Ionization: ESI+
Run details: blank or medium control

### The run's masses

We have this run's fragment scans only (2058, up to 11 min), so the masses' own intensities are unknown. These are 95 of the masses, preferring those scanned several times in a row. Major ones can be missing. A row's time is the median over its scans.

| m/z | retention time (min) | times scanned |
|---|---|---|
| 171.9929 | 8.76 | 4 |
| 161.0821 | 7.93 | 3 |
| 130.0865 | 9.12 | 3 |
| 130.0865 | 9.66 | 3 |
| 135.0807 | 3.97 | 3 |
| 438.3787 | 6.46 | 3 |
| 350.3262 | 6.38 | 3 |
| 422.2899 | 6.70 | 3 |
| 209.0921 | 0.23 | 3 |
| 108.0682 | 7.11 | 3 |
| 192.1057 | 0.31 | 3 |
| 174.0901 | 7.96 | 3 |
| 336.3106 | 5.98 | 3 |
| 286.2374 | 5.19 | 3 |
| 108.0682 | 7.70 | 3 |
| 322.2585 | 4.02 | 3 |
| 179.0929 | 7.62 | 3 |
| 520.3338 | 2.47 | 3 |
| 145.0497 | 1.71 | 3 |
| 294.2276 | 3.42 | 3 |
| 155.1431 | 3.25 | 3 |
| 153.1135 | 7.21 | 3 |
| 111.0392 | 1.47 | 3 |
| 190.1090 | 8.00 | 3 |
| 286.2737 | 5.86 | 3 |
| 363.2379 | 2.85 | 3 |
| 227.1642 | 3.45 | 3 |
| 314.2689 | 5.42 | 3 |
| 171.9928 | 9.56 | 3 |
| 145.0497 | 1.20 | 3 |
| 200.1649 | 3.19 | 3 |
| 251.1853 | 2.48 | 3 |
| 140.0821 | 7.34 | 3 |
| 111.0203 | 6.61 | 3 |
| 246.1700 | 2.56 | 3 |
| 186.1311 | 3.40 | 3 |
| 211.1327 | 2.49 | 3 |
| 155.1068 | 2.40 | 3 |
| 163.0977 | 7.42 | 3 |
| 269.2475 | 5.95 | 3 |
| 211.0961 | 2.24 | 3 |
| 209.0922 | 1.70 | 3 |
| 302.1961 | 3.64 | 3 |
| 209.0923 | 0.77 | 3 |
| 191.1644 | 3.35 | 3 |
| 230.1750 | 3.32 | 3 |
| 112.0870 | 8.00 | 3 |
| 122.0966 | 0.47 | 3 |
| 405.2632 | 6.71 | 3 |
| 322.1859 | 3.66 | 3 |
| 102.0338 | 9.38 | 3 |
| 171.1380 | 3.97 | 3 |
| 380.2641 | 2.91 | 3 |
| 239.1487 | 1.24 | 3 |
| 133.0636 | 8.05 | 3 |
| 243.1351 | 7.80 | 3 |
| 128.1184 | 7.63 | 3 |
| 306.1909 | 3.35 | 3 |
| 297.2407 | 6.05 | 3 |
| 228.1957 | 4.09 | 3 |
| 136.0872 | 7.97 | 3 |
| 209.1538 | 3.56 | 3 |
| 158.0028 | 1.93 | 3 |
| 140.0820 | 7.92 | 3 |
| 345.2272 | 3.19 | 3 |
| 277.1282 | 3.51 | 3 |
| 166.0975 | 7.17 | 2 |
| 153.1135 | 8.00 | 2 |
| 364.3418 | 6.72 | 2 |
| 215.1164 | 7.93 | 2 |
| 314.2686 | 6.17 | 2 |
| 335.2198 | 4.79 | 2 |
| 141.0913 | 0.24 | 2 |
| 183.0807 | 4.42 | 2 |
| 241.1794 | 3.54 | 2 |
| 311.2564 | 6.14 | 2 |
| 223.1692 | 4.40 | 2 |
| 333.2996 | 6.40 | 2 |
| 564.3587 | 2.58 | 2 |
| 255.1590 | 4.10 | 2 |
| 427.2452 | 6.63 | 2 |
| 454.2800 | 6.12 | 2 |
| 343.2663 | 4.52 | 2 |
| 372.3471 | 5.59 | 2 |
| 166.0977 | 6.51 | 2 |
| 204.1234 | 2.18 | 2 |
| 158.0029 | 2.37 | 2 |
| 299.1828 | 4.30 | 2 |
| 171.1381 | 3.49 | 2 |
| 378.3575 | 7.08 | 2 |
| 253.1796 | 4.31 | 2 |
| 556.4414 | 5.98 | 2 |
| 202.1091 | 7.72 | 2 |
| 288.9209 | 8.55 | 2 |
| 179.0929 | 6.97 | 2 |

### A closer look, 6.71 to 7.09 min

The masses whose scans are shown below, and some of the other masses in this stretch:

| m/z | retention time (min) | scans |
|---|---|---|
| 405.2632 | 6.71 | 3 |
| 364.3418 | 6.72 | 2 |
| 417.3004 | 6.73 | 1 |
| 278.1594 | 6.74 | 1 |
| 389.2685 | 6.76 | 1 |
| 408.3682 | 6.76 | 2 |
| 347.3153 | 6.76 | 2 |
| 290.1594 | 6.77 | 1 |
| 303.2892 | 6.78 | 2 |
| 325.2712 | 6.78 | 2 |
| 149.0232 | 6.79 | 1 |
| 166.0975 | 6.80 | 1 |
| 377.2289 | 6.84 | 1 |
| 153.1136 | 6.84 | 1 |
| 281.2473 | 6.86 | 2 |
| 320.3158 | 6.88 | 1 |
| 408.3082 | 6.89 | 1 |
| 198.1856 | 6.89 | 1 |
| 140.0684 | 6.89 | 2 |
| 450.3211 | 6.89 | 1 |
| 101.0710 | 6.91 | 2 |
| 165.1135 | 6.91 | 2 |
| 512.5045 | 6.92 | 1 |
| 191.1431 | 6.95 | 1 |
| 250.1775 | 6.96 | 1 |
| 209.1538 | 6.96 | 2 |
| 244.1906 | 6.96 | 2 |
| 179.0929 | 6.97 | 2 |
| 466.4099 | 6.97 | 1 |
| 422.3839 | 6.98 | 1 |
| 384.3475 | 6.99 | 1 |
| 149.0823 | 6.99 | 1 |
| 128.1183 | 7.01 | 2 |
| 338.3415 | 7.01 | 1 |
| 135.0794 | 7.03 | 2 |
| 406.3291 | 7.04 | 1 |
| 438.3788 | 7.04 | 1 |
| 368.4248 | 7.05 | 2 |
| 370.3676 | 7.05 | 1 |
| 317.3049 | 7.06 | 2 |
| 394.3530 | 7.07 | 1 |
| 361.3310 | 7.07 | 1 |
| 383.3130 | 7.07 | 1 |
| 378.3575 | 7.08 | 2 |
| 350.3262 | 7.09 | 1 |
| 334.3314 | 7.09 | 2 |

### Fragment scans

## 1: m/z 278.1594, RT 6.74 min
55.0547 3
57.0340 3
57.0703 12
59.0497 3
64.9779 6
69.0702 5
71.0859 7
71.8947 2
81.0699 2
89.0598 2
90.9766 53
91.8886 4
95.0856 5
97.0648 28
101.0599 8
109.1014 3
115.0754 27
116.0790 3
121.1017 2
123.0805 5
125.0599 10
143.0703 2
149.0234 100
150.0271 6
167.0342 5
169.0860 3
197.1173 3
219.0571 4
Peaks explained: 149.0234 C8H5O3+, 125.0599 C7H9O2+, 115.0754 C6H11O2+, 101.0599 C5H9O2+, 97.0648 C6H9O+, 57.0703 C4H9+. Likely formula C12H20O6 ([M+NH4]+, ion C12H24NO6+).

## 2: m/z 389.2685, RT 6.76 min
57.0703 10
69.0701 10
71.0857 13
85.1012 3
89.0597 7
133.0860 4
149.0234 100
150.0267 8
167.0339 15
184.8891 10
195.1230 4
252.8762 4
Fragment formulas: 167.0339 C8H7O4+, 149.0234 C8H5O3+, 71.0857 C5H11+, 69.0701 C5H9+. Likely formula C24H36O4 ([M+H]+, ion C24H37O4+). Likely class: Benzene and substituted derivatives.
Possible structures for C24H36O4 [M+H]+ (probability):
- 2-O-(2-cyclohexylethyl) 1-O-octyl benzene-1,2-dicarboxylate, CCCCCCCCOC(=O)c1ccccc1C(=O)OCCC1CCCCC1: 0.13
- CCCCC(CC)COC(=O)c1ccccc1C(=O)OCCC1CCCCC1: 0.13
- 2-O-(2-ethylcyclohexyl) 1-O-octyl benzene-1,2-dicarboxylate, CCCCCCCCOC(=O)c1ccccc1C(=O)OC1CCCCC1CC: 0.05
- something else: 0.69

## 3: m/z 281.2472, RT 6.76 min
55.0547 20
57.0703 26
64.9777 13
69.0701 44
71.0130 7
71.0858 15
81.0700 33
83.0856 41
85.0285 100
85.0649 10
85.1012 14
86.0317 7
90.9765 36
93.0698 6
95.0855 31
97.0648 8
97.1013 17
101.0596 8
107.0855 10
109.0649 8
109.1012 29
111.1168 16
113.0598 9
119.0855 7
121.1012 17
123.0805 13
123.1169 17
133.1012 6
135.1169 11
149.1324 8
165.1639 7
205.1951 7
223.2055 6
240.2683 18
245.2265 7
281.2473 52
Assigned ions: 85.0285 C4H5O2+, 69.0701 C5H9+. Ion formula C18H33O2+; adduct and structure open.
Possible structures for C18H32O2 [M+H]+ (probability):
- CCCCCCCCCCCCC1CC(=O)C=C(C)O1 (in silico): 0.13
- 5,5-dihexylcyclohexane-1,3-dione, CCCCCCC1(CCCCCC)CC(=O)CC(=O)C1: 0.07
- something else: 0.80

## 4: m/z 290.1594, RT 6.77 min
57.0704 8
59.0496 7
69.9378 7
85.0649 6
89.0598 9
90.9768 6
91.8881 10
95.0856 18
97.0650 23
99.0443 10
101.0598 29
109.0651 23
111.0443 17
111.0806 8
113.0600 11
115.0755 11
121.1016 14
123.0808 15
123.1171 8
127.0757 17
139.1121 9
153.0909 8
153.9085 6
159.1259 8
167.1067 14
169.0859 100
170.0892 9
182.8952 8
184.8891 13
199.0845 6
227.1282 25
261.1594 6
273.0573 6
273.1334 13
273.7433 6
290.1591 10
Fragment formulas: 227.1282 C12H19O4+, 169.0859 C9H13O3+, 101.0598 C5H9O2+. Tentative composition C13H24NO6+.

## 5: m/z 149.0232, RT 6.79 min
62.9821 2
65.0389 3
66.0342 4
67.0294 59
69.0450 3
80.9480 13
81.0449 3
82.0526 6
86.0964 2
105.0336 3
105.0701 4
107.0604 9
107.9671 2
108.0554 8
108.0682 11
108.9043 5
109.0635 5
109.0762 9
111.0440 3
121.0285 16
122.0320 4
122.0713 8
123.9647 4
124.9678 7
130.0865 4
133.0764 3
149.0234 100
Ion formula C8H5O3+; adduct and structure open. Possibly formed in the source.

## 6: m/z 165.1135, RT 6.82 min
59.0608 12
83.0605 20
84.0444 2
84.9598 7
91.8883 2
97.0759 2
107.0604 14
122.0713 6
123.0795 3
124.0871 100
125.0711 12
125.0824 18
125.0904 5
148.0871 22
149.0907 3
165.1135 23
Peaks explained: 148.0871 C8H10N3+, 124.0871 C6H10N3+. Ion formula C8H13N4+; adduct and structure open.

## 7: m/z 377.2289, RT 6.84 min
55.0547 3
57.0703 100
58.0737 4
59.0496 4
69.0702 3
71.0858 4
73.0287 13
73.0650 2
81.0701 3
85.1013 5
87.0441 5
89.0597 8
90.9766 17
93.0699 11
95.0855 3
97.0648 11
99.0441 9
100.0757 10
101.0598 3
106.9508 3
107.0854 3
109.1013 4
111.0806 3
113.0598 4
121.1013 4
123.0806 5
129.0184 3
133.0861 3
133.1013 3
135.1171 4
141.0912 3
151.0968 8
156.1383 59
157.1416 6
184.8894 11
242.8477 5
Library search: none. No formula scored well. Low-mass fragments fit 156.1383 C9H18NO+, 97.0648 C6H9O+, 93.0699 C7H9+, 73.0287 C3H5O2+, 57.0703 C4H9+.

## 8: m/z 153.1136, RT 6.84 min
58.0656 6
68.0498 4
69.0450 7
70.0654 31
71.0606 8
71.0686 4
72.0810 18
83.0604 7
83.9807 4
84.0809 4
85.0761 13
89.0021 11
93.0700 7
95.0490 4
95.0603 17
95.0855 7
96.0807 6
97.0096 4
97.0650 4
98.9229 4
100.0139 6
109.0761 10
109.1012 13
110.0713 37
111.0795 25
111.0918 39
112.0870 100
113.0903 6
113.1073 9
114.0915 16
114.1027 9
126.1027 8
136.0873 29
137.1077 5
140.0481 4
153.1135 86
Assigned ions: 112.0870 C5H10N3+, 111.0918 C6H11N2+. Ion formula C7H13N4+; adduct and structure open.

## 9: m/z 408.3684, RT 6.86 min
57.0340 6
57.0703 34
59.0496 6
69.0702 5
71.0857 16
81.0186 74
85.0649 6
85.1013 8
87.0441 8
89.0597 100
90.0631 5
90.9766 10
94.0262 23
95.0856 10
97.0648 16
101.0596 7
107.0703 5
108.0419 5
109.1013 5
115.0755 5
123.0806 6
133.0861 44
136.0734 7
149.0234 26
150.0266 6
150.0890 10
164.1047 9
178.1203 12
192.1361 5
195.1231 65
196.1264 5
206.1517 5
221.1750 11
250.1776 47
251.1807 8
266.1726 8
Fragment formulas: 195.1231 C8H19O5+, 57.0703 C4H9+. Likely formula C22H46O5 ([M+NH4]+, ion C22H50NO5+).
Possible structures for C22H46O5 [M+NH4]+ (probability):
- 2-[2-[2-(2-tetradecoxyethoxy)ethoxy]ethoxy]ethanol, CCCCCCCCCCCCCCOCCOCCOCCOCCO: 0.41
- something else: 0.59

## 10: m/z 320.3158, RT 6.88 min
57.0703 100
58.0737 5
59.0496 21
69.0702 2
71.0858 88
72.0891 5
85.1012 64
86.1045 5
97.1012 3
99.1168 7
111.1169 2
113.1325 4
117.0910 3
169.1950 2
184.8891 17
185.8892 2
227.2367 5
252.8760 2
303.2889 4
Assigned product ions: 227.2367 C15H31O+, 99.1168 C7H15+, 85.1012 C6H13+, 71.0858 C5H11+, 59.0496 C3H7O+, 57.0703 C4H9+. Likely formula C18H38O3 ([M+NH4]+, ion C18H42NO3+). Likely class: Organooxygen compounds.
Possible structures for C18H38O3 [M+NH4]+ (probability):
- 1-(1-dodecoxypropan-2-yloxy)propan-2-ol, CCCCCCCCCCCCOCC(C)OCC(C)O: 0.24
- something else: 0.76

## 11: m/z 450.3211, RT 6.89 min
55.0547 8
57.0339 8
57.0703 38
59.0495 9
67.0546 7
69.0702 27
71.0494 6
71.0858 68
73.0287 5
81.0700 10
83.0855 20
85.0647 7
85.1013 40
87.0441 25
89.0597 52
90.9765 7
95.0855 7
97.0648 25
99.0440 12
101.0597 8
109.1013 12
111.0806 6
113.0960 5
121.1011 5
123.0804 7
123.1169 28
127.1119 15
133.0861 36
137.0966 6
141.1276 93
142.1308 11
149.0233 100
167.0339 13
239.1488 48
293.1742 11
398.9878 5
Fragment formulas: 149.0233 C8H5O3+, 141.1276 C9H17O+, 123.1169 C9H15+, 85.1013 C6H13+, 71.0858 C5H11+, 57.0703 C4H9+. Ion formula C26H44NO5+; adduct and structure open.

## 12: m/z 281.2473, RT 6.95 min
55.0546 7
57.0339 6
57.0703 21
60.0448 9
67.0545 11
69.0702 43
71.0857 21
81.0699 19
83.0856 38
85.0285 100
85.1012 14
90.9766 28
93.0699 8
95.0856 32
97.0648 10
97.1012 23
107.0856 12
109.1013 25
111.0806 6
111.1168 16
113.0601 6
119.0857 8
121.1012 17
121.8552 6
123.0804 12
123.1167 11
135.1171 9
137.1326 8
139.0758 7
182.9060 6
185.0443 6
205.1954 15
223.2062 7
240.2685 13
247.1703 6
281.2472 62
Assigned product ions: 95.0856 C7H11+, 85.0285 C4H5O2+, 83.0856 C6H11+, 69.0702 C5H9+. Ion formula C18H33O2+; adduct and structure open.
Possible structures for C18H32O2 [M+H]+ (probability):
- CCCCCCCCCCCCC1CC(=O)C=C(C)O1 (in silico): 0.13
- 5,5-dihexylcyclohexane-1,3-dione, CCCCCCC1(CCCCCC)CC(=O)CC(=O)C1: 0.07
- something else: 0.80

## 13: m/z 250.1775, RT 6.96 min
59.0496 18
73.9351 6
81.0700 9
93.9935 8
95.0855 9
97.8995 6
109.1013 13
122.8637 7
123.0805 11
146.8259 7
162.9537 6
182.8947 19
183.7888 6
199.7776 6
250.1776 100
Ion formula C13H25NNaO2+; adduct and structure open. This ion alone may not settle the call.

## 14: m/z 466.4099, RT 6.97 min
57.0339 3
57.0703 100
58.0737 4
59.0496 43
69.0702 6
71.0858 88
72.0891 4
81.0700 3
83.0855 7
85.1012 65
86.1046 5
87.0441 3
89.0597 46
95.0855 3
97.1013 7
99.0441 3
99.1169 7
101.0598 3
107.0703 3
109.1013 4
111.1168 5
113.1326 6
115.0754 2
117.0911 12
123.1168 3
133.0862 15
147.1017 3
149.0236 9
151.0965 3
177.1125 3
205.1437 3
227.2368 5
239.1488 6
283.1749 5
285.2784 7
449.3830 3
Peaks explained: 85.1012 C6H13+, 71.0858 C5H11+, 57.0703 C4H9+. Tentatively CCCCCCCCCCCCCCCOCCOCCOCCOCCOCCO or a related isomer (C25H52O6, [M+NH4]+). Likely class: Organooxygen compounds.
Possible structures for C25H52O6 [M+NH4]+ (probability):
- CCCCCCCCCCCCCCCOCCOCCOCCOCCOCCO: 0.13
- CCCCCCCCCCCCCOCC(C)OCC(C)OCCOCCOCCO: 0.05
- something else: 0.82

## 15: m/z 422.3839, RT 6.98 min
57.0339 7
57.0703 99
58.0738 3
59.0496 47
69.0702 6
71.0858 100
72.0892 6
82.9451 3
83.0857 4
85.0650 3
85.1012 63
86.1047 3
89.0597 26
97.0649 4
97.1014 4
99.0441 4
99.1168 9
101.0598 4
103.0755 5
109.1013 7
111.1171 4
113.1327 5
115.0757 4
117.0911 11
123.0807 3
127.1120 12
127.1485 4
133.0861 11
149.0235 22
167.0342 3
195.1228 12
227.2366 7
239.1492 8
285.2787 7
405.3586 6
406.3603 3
Peaks explained: 85.1012 C6H13+, 71.0858 C5H11+, 57.0703 C4H9+. Likely formula C23H48O5 ([M+NH4]+, ion C23H52NO5+).
Possible structures for C23H48O5 [M+NH4]+ (probability):
- CCCCCCCCCCCCOCC(C)OCC(C)OCC(C)OCCO (in silico): 0.14
- CCCCCCCCCCCCOCC(C)OCC(C)OCCOCC(C)O (in silico): 0.03
- something else: 0.83

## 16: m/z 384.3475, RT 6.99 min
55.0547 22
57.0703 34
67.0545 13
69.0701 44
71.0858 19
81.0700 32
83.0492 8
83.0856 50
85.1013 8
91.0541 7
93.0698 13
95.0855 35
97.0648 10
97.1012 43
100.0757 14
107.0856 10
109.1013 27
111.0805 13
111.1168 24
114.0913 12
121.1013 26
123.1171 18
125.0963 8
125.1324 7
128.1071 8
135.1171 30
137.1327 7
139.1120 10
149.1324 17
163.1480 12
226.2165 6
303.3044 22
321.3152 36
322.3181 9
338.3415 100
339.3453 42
Peaks explained: 338.3415 C22H44NO+, 321.3152 C22H41O+, 97.1012 C7H13+, 95.0855 C7H11+, 83.0856 C6H11+, 69.0701 C5H9+. Likely formula C23H45NO3 ([M+H]+, ion C23H46NO3+).

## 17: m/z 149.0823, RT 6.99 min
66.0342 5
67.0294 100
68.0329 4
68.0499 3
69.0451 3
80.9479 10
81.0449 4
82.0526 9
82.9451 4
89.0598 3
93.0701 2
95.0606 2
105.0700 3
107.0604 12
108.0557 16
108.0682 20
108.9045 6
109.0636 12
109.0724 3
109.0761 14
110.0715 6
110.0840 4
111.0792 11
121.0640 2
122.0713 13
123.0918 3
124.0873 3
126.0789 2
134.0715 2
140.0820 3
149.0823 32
Assigned product ions: 122.0713 C6H8N3+, 109.0761 C6H9N2+, 108.0557 C5H6N3+, 67.0294 C3H3N2+. Ion formula C7H9N4+; adduct and structure open.

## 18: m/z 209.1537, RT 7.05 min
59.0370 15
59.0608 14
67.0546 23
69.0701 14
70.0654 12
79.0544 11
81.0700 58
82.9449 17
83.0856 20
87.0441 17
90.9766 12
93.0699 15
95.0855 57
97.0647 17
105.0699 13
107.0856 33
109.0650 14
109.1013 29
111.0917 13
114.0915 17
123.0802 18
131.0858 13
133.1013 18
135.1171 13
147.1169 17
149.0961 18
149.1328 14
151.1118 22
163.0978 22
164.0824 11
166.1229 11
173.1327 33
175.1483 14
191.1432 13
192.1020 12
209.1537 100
Peaks explained: 173.1327 C13H17+, 107.0856 C8H11+, 95.0855 C7H11+, 81.0700 C6H9+. Precursor ion composition C13H21O2+; no structure assigned.

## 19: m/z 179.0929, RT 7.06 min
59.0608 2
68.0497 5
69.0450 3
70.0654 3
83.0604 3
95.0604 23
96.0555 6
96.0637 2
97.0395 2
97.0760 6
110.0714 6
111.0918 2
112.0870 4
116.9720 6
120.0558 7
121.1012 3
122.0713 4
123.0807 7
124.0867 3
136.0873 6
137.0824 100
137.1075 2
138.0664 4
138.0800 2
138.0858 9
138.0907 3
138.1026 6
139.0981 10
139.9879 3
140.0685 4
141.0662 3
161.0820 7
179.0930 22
Peaks explained: 137.0824 C6H9N4+, 95.0604 C5H7N2+. Ion formula C8H11N4O+; adduct and structure open.

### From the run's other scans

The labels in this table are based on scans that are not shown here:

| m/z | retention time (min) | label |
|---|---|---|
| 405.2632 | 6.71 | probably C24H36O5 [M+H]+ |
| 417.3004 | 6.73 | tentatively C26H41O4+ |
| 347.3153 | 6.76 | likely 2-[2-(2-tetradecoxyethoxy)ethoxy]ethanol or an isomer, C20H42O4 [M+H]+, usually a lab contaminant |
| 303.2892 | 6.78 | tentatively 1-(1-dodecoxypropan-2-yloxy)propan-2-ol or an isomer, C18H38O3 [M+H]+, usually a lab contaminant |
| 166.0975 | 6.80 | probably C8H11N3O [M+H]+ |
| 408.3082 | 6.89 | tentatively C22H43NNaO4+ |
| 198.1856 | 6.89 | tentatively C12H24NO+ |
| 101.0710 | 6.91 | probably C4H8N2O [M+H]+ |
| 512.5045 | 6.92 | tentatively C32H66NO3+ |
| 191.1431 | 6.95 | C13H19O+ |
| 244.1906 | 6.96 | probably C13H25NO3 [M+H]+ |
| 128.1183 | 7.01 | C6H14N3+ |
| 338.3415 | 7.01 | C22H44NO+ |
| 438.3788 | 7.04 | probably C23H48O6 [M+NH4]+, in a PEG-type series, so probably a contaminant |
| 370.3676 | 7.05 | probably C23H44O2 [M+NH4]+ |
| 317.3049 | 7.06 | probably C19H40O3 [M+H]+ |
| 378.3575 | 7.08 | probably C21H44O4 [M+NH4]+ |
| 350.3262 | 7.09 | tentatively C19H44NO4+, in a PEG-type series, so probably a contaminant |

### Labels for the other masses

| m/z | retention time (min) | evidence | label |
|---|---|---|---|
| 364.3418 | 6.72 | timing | probably [M+NH4]+ of the molecule that gives 347.3153 (likely 2-[2-(2-tetradecoxyethoxy)ethoxy]ethanol or an isomer), usually a lab contaminant |
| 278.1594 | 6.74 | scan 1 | probably C12H20O6 [M+NH4]+ |
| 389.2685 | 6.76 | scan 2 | probably C24H36O4 [M+H]+ |
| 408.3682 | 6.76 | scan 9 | probably C22H46O5 [M+NH4]+, in a PEG-type series, so probably a contaminant |
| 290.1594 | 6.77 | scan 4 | tentatively C13H24NO6+ |
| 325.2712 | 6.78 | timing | probably [M+Na]+ of the molecule that gives 303.2892 (tentatively 1-(1-dodecoxypropan-2-yloxy)propan-2-ol or an isomer), usually a lab contaminant |
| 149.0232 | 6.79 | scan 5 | probably C8H5O3+ |
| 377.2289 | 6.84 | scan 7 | unlabelled |
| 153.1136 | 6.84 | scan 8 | C7H13N4+ |
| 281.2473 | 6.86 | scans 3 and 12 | C18H33O2+ |
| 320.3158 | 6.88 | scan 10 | probably C18H38O3 [M+NH4]+, in a PEG-type series, so probably a contaminant |
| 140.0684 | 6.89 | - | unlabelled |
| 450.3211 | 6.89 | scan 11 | C26H44NO5+ |
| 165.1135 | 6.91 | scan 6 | C8H13N4+ |
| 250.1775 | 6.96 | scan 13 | probably C13H25NNaO2+ |
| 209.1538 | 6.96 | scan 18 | C13H21O2+ |
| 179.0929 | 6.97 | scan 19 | C8H11N4O+ |
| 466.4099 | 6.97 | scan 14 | tentatively CCCCCCCCCCCCCCCOCCOCCOCCOCCOCCO or an isomer, C25H52O6 [M+NH4]+, usually a lab contaminant |
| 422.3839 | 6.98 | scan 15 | probably C23H48O5 [M+NH4]+ |
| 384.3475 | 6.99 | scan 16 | probably C23H45NO3 [M+H]+ |
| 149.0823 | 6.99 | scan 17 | C7H9N4+ |
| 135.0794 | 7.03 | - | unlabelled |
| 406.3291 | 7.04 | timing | probably [M+Na]+ of the molecule that gives 384.3475 (C23H45NO3) |
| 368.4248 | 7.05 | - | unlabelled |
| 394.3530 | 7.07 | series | probably an ethoxylated polymer, one of a series 44.026 Da apart in neutral mass |
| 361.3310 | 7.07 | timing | probably [M+H]+ of the molecule that gives 378.3575 (C21H44O4) |
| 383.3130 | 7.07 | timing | probably [M+Na]+ of the molecule that gives 378.3575 (C21H44O4) |
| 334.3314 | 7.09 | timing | probably [M+NH4]+ of the molecule that gives 317.3049 (C19H40O3) |

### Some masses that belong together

- At 6.76 min, 2 masses probably come from one molecule, likely 2-[2-(2-tetradecoxyethoxy)ethoxy]ethanol or an isomer (C20H42O4), usually a lab contaminant: 347.3153 [M+H]+ and 364.3418 [M+NH4]+.
- At 6.78 min, 2 masses probably come from one molecule, tentatively 1-(1-dodecoxypropan-2-yloxy)propan-2-ol or an isomer (C18H38O3), usually a lab contaminant: 303.2892 [M+H]+ and 325.2712 [M+Na]+.
- At 6.99 min, 2 masses probably come from one molecule, C23H45NO3: 384.3475 [M+H]+ and 406.3291 [M+Na]+.
- At 7.06 min, 2 masses probably come from one molecule, C19H40O3: 317.3049 [M+H]+ and 334.3314 [M+NH4]+.
- At 7.08 min, 3 masses probably come from one molecule, C21H44O4: 378.3575 [M+NH4]+, 361.3310 [M+H]+ and 383.3130 [M+Na]+.